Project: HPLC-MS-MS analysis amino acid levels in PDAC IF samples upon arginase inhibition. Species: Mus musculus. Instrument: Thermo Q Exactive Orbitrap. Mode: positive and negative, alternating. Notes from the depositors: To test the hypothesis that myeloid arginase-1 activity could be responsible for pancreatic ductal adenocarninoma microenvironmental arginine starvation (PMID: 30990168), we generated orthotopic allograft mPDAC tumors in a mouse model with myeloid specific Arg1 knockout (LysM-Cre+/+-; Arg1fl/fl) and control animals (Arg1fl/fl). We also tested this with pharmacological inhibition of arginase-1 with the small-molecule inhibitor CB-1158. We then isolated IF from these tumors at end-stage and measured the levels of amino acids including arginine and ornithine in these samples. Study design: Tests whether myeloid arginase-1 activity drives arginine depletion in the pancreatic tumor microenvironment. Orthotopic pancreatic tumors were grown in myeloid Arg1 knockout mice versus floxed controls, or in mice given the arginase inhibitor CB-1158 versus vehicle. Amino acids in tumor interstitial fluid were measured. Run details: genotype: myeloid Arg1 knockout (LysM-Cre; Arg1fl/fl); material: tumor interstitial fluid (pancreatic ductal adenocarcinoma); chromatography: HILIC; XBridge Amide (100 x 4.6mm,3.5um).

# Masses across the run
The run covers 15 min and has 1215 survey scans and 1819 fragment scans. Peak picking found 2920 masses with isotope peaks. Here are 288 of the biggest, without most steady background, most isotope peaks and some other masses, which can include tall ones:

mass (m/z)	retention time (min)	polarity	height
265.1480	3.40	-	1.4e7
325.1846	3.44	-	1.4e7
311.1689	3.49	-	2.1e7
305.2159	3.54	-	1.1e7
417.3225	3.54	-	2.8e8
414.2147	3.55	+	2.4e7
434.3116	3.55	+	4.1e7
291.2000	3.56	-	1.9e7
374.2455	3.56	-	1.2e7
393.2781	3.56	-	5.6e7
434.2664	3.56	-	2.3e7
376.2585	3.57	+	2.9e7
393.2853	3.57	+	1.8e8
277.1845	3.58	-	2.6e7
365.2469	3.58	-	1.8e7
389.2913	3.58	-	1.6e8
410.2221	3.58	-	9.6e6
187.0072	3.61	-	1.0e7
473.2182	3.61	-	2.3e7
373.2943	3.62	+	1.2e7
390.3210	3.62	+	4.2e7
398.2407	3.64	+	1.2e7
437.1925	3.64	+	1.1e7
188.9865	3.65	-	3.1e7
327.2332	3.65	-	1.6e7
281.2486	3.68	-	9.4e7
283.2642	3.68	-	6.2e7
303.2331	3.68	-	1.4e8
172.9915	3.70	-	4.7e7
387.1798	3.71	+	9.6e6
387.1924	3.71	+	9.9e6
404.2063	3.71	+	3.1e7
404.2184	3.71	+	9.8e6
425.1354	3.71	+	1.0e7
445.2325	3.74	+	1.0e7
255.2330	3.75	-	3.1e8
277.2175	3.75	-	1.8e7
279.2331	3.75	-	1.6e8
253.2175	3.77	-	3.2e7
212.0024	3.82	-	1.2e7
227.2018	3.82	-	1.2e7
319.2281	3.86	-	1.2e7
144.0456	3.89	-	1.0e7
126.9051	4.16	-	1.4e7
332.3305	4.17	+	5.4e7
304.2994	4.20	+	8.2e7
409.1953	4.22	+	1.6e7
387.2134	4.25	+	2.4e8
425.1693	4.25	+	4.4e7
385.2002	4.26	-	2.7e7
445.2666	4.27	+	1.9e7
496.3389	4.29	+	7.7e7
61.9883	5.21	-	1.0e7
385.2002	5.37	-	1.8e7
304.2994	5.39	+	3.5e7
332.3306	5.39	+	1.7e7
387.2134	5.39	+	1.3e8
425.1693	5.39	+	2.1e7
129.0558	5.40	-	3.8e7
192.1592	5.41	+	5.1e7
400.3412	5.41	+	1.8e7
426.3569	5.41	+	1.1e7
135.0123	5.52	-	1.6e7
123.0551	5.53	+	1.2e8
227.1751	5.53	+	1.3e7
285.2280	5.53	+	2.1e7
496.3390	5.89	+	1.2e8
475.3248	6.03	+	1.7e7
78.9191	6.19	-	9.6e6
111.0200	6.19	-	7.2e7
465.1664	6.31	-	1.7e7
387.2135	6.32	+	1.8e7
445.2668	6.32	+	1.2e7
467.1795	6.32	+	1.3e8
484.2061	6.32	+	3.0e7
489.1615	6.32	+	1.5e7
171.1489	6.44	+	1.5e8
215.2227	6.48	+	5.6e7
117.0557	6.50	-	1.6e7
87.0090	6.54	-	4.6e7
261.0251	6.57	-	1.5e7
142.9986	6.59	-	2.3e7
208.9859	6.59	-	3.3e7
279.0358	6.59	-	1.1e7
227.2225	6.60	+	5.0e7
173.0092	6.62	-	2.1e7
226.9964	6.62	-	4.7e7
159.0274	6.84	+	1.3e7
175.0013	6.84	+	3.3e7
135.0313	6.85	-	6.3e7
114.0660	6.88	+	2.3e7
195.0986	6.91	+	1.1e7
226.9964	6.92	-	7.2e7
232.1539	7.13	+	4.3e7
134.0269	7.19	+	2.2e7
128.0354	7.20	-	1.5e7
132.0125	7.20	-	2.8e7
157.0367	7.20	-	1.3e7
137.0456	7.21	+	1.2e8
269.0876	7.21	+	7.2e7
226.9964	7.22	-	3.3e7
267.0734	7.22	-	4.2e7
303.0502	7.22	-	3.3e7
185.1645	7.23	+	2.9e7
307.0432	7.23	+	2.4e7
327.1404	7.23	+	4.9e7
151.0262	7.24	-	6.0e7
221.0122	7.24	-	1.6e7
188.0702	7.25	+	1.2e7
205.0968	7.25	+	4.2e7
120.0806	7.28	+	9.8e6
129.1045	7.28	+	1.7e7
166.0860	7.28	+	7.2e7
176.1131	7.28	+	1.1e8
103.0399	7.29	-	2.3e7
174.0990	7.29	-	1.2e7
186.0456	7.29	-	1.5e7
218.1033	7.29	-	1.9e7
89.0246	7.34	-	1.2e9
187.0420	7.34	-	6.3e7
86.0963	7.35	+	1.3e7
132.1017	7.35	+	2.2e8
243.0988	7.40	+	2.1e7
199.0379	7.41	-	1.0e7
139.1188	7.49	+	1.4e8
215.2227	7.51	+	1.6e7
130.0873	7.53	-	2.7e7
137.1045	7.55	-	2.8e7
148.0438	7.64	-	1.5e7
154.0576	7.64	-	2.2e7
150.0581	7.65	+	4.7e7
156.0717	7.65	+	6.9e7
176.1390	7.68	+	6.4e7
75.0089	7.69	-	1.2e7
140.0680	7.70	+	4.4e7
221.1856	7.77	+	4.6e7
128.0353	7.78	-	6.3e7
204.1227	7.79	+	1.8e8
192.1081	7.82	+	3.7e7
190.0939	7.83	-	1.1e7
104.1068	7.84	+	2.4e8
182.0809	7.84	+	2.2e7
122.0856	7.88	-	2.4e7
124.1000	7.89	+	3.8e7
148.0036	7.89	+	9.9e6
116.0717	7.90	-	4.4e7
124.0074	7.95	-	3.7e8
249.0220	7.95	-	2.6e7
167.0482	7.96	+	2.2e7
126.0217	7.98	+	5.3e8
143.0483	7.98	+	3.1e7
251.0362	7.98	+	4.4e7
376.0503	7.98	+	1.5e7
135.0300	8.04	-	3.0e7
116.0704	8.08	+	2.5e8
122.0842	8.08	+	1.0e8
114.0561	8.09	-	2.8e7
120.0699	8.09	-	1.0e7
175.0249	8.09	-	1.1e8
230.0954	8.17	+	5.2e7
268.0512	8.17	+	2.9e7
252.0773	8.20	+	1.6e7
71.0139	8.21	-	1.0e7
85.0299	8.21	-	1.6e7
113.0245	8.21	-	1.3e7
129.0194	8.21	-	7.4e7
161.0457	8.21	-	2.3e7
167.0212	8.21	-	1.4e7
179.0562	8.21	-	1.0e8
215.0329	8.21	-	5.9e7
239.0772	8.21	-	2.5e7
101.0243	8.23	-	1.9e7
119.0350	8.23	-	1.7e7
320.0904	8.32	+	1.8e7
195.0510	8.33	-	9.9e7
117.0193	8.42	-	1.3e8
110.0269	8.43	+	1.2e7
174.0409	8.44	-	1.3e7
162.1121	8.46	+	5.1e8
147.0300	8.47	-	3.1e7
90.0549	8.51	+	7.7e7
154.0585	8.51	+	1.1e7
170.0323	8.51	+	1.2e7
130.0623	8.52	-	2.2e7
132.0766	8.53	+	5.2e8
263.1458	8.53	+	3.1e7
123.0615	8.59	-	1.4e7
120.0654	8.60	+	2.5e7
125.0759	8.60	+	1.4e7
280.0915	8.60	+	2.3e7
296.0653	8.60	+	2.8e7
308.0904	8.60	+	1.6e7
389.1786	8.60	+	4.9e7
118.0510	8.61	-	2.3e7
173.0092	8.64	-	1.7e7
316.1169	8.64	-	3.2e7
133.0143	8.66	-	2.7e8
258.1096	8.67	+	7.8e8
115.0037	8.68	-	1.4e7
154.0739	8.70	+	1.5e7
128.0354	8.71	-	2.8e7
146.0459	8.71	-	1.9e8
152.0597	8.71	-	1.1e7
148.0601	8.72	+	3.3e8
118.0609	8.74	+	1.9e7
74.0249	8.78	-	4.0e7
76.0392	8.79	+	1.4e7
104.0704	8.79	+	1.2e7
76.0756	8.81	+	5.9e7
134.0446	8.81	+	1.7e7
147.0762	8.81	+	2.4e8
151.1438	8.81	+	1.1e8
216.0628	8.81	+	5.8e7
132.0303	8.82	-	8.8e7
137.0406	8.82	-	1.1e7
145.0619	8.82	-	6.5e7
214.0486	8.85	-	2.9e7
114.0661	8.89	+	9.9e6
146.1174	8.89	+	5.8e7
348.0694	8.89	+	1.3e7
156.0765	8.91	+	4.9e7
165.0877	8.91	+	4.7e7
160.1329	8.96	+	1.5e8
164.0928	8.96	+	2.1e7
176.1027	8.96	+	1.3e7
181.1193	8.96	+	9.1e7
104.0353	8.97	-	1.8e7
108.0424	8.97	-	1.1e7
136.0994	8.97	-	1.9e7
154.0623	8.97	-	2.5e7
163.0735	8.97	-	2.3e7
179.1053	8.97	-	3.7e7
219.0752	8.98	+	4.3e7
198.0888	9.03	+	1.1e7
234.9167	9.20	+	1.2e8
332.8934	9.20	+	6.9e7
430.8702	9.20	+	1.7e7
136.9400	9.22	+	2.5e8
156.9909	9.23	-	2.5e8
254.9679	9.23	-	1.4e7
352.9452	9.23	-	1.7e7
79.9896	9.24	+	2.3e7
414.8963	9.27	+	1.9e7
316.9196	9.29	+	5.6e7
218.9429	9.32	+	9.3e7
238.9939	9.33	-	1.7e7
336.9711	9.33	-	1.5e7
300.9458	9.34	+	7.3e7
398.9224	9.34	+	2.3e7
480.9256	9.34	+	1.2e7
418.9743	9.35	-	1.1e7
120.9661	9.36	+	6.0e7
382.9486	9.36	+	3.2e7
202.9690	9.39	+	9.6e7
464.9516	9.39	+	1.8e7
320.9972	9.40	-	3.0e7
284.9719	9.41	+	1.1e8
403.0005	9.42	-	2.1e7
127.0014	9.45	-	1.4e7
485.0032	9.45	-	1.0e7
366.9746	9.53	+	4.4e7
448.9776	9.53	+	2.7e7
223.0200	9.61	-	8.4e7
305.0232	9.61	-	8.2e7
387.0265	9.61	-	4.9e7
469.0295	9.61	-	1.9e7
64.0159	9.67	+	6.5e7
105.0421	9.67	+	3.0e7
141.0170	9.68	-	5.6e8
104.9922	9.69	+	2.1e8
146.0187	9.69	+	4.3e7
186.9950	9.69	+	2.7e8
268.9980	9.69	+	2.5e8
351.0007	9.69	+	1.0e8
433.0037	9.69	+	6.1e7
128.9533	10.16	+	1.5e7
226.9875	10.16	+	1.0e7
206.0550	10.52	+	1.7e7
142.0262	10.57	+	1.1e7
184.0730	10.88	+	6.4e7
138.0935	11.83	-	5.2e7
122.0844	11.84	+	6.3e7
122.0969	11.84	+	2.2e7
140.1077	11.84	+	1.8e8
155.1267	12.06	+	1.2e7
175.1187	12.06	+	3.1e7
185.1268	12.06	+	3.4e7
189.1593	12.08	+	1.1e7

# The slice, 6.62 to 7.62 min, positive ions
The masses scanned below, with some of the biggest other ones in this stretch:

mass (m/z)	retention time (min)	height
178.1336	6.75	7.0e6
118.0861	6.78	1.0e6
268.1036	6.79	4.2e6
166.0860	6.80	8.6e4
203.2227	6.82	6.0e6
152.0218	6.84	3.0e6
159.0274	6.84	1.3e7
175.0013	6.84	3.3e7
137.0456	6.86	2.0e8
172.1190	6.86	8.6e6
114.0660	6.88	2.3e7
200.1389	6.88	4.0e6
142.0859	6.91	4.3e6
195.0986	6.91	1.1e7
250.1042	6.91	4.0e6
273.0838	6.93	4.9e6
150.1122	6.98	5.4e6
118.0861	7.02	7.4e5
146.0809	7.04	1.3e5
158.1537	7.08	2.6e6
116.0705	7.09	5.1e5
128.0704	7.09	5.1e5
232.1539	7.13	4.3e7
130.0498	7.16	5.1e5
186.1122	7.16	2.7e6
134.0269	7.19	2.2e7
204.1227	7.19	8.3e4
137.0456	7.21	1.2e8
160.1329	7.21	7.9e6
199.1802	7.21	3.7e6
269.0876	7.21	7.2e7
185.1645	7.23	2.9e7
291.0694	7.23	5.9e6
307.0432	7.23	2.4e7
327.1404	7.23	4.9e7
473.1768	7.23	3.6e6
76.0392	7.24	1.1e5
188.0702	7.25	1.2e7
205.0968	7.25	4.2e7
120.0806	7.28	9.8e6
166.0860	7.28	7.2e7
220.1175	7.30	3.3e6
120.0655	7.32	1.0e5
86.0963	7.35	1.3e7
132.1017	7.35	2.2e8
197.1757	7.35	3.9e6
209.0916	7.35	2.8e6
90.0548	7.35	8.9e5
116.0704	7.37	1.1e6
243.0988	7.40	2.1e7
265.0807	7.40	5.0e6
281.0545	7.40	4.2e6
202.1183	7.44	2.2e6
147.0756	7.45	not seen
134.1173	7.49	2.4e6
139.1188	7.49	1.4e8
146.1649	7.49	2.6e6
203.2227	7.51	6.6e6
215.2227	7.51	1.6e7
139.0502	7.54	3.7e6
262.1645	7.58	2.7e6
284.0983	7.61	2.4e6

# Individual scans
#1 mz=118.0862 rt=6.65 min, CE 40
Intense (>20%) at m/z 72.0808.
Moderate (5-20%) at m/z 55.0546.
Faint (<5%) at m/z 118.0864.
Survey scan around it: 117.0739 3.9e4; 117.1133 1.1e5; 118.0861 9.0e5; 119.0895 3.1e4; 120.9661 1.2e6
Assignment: Composition C5H12NO2+; not identified further. Class: Carboxylic acids and derivatives.
Peaks: 55.0546: C4H7+; 72.0808: C4H10N+; 118.0864: C5H12NO2+ precursor

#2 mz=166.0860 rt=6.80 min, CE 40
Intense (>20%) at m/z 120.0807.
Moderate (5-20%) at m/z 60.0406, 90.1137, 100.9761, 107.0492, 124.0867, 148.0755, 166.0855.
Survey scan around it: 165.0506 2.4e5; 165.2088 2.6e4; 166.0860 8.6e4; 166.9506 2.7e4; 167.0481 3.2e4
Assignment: C9H12NO2+; most likely C9H11NO2 as [M+H]+. No structure assigned.
Peaks: 107.0492: C7H7O+; 120.0807: C8H10N+; 148.0755: C9H10NO+; 166.0855: C9H12NO2+ precursor

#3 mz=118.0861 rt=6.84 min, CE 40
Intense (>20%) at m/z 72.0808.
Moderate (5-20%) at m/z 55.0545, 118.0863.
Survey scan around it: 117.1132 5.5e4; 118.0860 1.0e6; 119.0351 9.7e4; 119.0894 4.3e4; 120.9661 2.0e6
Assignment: Composition C5H12NO2+; not identified further. Class: Carboxylic acids and derivatives.
Peaks: 55.0545: C4H7+; 72.0808: C4H10N+; 118.0863: C5H12NO2+ precursor

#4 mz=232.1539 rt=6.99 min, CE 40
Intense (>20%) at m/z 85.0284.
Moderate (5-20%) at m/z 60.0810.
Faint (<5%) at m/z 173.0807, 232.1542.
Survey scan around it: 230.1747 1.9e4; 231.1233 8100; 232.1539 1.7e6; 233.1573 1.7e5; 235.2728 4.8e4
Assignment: Lipid CAR 4:0 (C11H22NO4, [M]+), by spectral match. Class: acylcarnitine.
Peaks: 60.0810: C3H10N+; 85.0284: C4H5O2+; 173.0807: C8H13O4+; 232.1542: C11H22NO4+ precursor

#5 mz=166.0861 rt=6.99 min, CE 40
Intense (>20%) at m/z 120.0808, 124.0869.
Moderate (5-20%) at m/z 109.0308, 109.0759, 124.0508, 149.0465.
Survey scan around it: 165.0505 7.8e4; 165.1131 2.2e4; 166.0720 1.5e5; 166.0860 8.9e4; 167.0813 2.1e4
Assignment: C9H12NO2+; most likely C9H11NO2 as [M+H]+. No structure assigned.
Peaks: 120.0808: C8H10N+
Structure candidates for C9H11NO2 [M+H]+, most likely first: Phenylalanine, NC(Cc1ccccc1)C(=O)O (0.27); not listed (0.73)

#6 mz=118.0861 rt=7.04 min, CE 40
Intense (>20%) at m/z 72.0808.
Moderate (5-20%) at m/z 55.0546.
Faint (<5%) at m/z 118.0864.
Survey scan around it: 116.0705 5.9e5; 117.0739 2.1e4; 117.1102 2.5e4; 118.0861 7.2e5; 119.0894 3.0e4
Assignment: Composition C5H12NO2+; not identified further. Class: Carboxylic acids and derivatives.
Peaks: 55.0546: C4H7+; 72.0808: C4H10N+; 118.0864: C5H12NO2+ precursor

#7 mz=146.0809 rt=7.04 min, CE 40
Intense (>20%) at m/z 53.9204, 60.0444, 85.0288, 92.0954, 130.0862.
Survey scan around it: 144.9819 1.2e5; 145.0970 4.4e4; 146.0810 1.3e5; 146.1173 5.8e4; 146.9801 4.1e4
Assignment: Composition C6H12NO3+; not identified further.

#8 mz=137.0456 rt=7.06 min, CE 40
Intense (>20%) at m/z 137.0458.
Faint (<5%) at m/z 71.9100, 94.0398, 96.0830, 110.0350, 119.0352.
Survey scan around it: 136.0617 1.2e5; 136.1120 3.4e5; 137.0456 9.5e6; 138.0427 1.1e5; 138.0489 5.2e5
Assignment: C5H5N4O+; most likely C5H4N4O as [M+H]+. No structure assigned.
Peaks: 94.0398: C4H4N3+; 110.0350: C4H4N3O+; 119.0352: C5H3N4+; 137.0458: C5H5N4O+ precursor
Structure candidates for C5H4N4O [M+H]+, most likely first: Hypoxanthine, Oc1ncnc2nc[nH]c12 (0.36); Allopurinol, Oc1ncnc2n[nH]cc12 (0.08); 4-hydroxyimidazo[4,5-b]pyrazine, On1ccnc2ncnc1-2 (0.07); not listed (0.49)

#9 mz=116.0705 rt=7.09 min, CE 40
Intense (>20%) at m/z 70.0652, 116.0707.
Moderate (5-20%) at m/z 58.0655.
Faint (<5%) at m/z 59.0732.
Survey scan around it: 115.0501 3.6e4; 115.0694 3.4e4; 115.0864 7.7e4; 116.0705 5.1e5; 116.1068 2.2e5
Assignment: C5H10NO2+; most likely C5H9NO2 as [M+H]+. No structure assigned.
Peaks: 58.0655: C3H8N+; 70.0652: C4H8N+; 116.0707: C5H10NO2+ precursor
Structure candidates for C5H9NO2 [M+H]+, most likely first: Proline, O=C(O)C1CCCN1 (0.47); 4-iminopentanoic acid, CC(=N)CCC(=O)O (0.06); not listed (0.47)

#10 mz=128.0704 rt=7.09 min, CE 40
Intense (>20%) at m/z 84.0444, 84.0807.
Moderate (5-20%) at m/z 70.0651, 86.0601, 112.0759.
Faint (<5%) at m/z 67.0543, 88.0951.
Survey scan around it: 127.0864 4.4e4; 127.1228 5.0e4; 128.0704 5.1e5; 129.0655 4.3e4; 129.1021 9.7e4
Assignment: Composition C6H10NO2+; not identified further.
Peaks: 67.0543: C5H7+; 70.0651: C4H8N+; 84.0444: C4H6NO+; 84.0807: C5H10N+; 86.0601: C4H8NO+

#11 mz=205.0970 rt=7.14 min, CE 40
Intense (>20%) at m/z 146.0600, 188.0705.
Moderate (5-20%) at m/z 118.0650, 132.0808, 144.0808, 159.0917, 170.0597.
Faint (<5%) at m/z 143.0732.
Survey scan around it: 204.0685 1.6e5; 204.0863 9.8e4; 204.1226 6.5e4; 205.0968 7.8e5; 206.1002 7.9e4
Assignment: [M+H]+, C11H12N2O2, NC(Cc1c[nH]c2ccccc12)C(=O)O, Tryptophan [level 2]. Compound class: Indoles and derivatives.
Peaks: 118.0650: C8H8N+; 132.0808: C9H10N+; 144.0808: C10H10N+; 146.0600: C9H8NO+; 159.0917: C10H11N2+ tryptophan immonium; 170.0597: C11H8NO+; 188.0705: C11H10NO2+

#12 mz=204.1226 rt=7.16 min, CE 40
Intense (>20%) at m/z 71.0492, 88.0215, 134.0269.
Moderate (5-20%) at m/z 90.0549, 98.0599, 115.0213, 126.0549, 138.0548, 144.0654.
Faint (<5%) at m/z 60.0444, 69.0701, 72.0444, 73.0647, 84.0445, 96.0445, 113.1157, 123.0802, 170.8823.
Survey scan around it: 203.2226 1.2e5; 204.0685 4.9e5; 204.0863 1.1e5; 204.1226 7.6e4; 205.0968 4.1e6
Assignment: Composition C9H18NO4+; not identified further. This scan alone may not settle the call. Much of the strong signal is not assigned to this ion. The spectrum may be mixed.

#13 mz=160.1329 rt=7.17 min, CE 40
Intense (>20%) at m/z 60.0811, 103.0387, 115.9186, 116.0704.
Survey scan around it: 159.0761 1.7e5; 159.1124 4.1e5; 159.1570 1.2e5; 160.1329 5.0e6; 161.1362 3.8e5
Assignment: Composition C8H18NO2+; not identified further.
Peaks: 60.0811: C3H10N+; 116.0704: C5H10NO2+

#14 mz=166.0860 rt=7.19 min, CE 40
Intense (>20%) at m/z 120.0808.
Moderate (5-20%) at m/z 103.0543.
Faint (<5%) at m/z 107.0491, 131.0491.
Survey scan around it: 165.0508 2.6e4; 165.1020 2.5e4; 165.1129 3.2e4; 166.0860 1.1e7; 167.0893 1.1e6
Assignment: C9H11NO2, seen as [M+H]+; assigned to Phenylalanine, NC(Cc1ccccc1)C(=O)O. Class: Carboxylic acids and derivatives.
Peaks: 103.0543: C8H7+; 120.0808: C8H10N+ phenylalanine immonium
Structure candidates for C9H11NO2 [M+H]+, most likely first: Phenylalanine, NC(Cc1ccccc1)C(=O)O (0.94); not listed (0.06)

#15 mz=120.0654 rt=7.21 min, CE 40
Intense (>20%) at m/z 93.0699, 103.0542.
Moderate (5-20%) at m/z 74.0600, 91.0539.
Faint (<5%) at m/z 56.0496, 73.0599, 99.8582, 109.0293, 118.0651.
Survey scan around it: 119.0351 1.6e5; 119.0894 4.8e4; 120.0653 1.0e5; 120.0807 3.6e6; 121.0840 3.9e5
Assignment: Composition C4H10NO3+; not identified further. The spectrum may be mixed.

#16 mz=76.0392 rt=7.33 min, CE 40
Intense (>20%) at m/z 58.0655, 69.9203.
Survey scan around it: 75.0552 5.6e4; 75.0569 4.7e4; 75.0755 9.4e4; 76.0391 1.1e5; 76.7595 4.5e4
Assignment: Best ion formula, uncertain: C2H6NO2+. This scan alone may not settle the call. Much of the strong signal is not assigned to this ion.

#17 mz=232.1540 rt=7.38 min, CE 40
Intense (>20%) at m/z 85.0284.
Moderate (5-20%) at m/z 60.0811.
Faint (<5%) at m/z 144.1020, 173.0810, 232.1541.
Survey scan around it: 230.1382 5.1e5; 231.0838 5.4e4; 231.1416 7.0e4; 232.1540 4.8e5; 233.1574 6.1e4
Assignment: [M]+ of CAR 4:0, C11H22NO4; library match, given at the level the spectrum supports. (acylcarnitine).
Peaks: 60.0811: C3H10N+; 85.0284: C4H5O2+; 144.1020: C7H14NO2+; 173.0810: C8H13O4+; 232.1541: C11H22NO4+ precursor

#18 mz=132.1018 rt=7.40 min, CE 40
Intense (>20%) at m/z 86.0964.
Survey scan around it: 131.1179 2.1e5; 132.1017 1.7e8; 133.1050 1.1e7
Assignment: C6H14NO2+; most likely C6H13NO2 as [M+H]+. No structure assigned. Class: Carboxylic acids and derivatives. This scan alone may not settle the call.
Peaks: 86.0964: C5H12N+

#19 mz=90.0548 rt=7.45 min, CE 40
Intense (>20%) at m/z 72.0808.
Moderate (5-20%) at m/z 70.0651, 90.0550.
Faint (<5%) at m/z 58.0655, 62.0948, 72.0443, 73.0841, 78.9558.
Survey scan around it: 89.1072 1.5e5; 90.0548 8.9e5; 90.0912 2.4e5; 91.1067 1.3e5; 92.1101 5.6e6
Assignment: Best ion formula, uncertain: C3H8NO2+. Much of the strong signal is not assigned to this ion.

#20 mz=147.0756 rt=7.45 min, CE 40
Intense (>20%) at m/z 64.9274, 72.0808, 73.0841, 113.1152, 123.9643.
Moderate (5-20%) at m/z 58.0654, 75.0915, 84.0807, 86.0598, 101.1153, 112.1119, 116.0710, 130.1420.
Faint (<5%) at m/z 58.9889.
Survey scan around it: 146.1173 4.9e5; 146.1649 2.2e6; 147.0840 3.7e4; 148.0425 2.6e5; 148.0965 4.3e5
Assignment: Composition C5H11N2O3+; not identified further. Much of the strong signal is not assigned to this ion.

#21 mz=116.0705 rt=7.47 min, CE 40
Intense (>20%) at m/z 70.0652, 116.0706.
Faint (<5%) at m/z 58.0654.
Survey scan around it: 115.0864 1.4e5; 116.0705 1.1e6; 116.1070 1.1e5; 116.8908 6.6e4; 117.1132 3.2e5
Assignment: C5H10NO2+; most likely C5H9NO2 as [M+H]+. No structure assigned. Class: Carboxylic acids and derivatives.
Peaks: 70.0652: C4H8N+; 116.0706: C5H10NO2+ precursor
Structure candidates for C5H9NO2 [M+H]+, most likely first: Proline, O=C(O)C1CCCN1 (0.36); Allylglycine, C=CCC(N)C(=O)O (0.03); not listed (0.61)

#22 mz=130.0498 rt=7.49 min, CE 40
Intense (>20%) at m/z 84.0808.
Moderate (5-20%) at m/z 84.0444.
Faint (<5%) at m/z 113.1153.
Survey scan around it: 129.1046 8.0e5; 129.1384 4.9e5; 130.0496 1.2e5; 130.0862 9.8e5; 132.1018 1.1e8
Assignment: Composition C5H8NO3+; not identified further. Much of the strong signal is not assigned to this ion. The spectrum may be mixed.

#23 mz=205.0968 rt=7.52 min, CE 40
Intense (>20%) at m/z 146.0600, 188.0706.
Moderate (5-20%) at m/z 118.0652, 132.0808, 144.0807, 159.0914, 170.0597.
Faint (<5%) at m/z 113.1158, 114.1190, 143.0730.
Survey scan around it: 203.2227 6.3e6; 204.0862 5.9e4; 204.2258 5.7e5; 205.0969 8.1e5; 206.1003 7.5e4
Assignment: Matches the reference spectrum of Tryptophan. Formula C11H12N2O2, ion [M+H]+, structure NC(Cc1c[nH]c2ccccc12)C(=O)O. Compound class: Organoheterocyclic compounds / Indoles and derivatives.
Peaks: 118.0652: C8H8N+; 132.0808: C9H10N+; 144.0807: C10H10N+; 146.0600: C9H8NO+; 159.0914: C10H11N2+ tryptophan immonium; 170.0597: C11H8NO+; 188.0706: C11H10NO2+

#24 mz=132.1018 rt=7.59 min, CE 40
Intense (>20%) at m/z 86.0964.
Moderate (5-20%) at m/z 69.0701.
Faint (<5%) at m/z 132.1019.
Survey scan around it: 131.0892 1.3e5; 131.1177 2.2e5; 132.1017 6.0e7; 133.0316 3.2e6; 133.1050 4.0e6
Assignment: C6H14NO2+; most likely C6H13NO2 as [M+H]+. No structure assigned. Class: Carboxylic acids and derivatives.
Peaks: 69.0701: C5H9+; 86.0964: C5H12N+; 132.1019: C6H14NO2+ precursor
Structure candidates for C6H13NO2 [M+H]+, most likely first: Leucine, CC(C)CC(N)C(=O)O (0.36); Isoleucine, CCC(C)C(N)C(=O)O (0.07); Norleucine, CCCCC(N)C(=O)O (0.03); not listed (0.54)

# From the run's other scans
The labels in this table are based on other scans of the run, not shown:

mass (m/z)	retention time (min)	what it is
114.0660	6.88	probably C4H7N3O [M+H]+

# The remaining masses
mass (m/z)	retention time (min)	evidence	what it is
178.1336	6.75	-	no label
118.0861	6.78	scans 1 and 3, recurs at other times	C5H12NO2+ (perhaps background, or a peak's tail)
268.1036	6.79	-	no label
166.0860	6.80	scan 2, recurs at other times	probably C9H11NO2 [M+H]+ (perhaps background, or a peak's tail)
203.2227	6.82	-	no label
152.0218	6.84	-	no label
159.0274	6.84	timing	probably [M+Na]+ of the molecule that gives 137.0456 (C5H4N4O)
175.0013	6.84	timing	probably [M+K]+ of the molecule that gives 137.0456 (C5H4N4O)
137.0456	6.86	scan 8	probably C5H4N4O [M+H]+
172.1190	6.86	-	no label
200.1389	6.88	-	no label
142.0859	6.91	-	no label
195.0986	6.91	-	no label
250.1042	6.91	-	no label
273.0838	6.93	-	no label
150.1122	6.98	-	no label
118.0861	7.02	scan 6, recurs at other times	C5H12NO2+ (perhaps background, or a peak's tail)
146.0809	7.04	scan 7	probably C6H12NO3+
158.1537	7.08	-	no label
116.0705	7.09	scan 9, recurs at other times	probably C5H9NO2 [M+H]+ (perhaps background, or a peak's tail)
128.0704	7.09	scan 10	C6H10NO2+
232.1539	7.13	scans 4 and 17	putatively CAR 4:0, C11H22NO4 [M]+
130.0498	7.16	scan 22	probably C5H8NO3+ (the spectrum may be mixed)
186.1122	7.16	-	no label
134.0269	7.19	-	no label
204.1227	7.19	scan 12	probably C9H18NO4+ (the spectrum may be mixed)
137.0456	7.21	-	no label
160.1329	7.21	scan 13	C8H18NO2+
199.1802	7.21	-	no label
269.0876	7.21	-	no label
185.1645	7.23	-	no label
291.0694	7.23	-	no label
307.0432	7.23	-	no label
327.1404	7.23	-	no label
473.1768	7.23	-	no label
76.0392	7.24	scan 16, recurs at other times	tentatively C2H6NO2+ (the spectrum may be mixed) (perhaps background, or a peak's tail)
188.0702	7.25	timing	probably [M+H-NH3]+ of the molecule that gives 205.0968 (putatively Tryptophan)
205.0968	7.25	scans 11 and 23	putatively Tryptophan, C11H12N2O2 [M+H]+
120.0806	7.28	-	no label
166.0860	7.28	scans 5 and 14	Phenylalanine, C9H11NO2 [M+H]+
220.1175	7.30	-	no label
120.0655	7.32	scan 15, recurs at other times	probably C4H10NO3+ (the spectrum may be mixed) (perhaps background, or a peak's tail)
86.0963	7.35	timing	probably an in-source fragment of the molecule that gives 132.1017 (C6H13NO2)
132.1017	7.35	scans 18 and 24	probably C6H13NO2 [M+H]+
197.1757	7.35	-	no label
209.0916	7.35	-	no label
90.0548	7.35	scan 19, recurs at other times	tentatively C3H8NO2+ (the spectrum may be mixed) (perhaps background, or a peak's tail)
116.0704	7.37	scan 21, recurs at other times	probably C5H9NO2 [M+H]+ (perhaps background, or a peak's tail)
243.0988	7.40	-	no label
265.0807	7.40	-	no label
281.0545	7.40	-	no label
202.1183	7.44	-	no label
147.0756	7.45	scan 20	probably C5H11N2O3+ (the spectrum may be mixed) (not in the survey scan, so doubtful)
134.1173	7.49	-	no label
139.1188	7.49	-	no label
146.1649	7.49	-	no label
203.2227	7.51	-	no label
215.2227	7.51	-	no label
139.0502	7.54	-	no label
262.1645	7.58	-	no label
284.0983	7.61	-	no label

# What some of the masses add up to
- At 6.86 min, 3 masses probably come from one molecule, C5H4N4O: 137.0456 [M+H]+, 159.0274 [M+Na]+ and 175.0013 [M+K]+.
- At 7.25 min, 2 masses probably come from one molecule, putatively Tryptophan (C11H12N2O2): 205.0968 [M+H]+ and 188.0702 [M+H-NH3]+.
- At 7.35 min, 2 masses probably come from one molecule, C6H13NO2: 132.1017 [M+H]+ and 86.0963 fragment.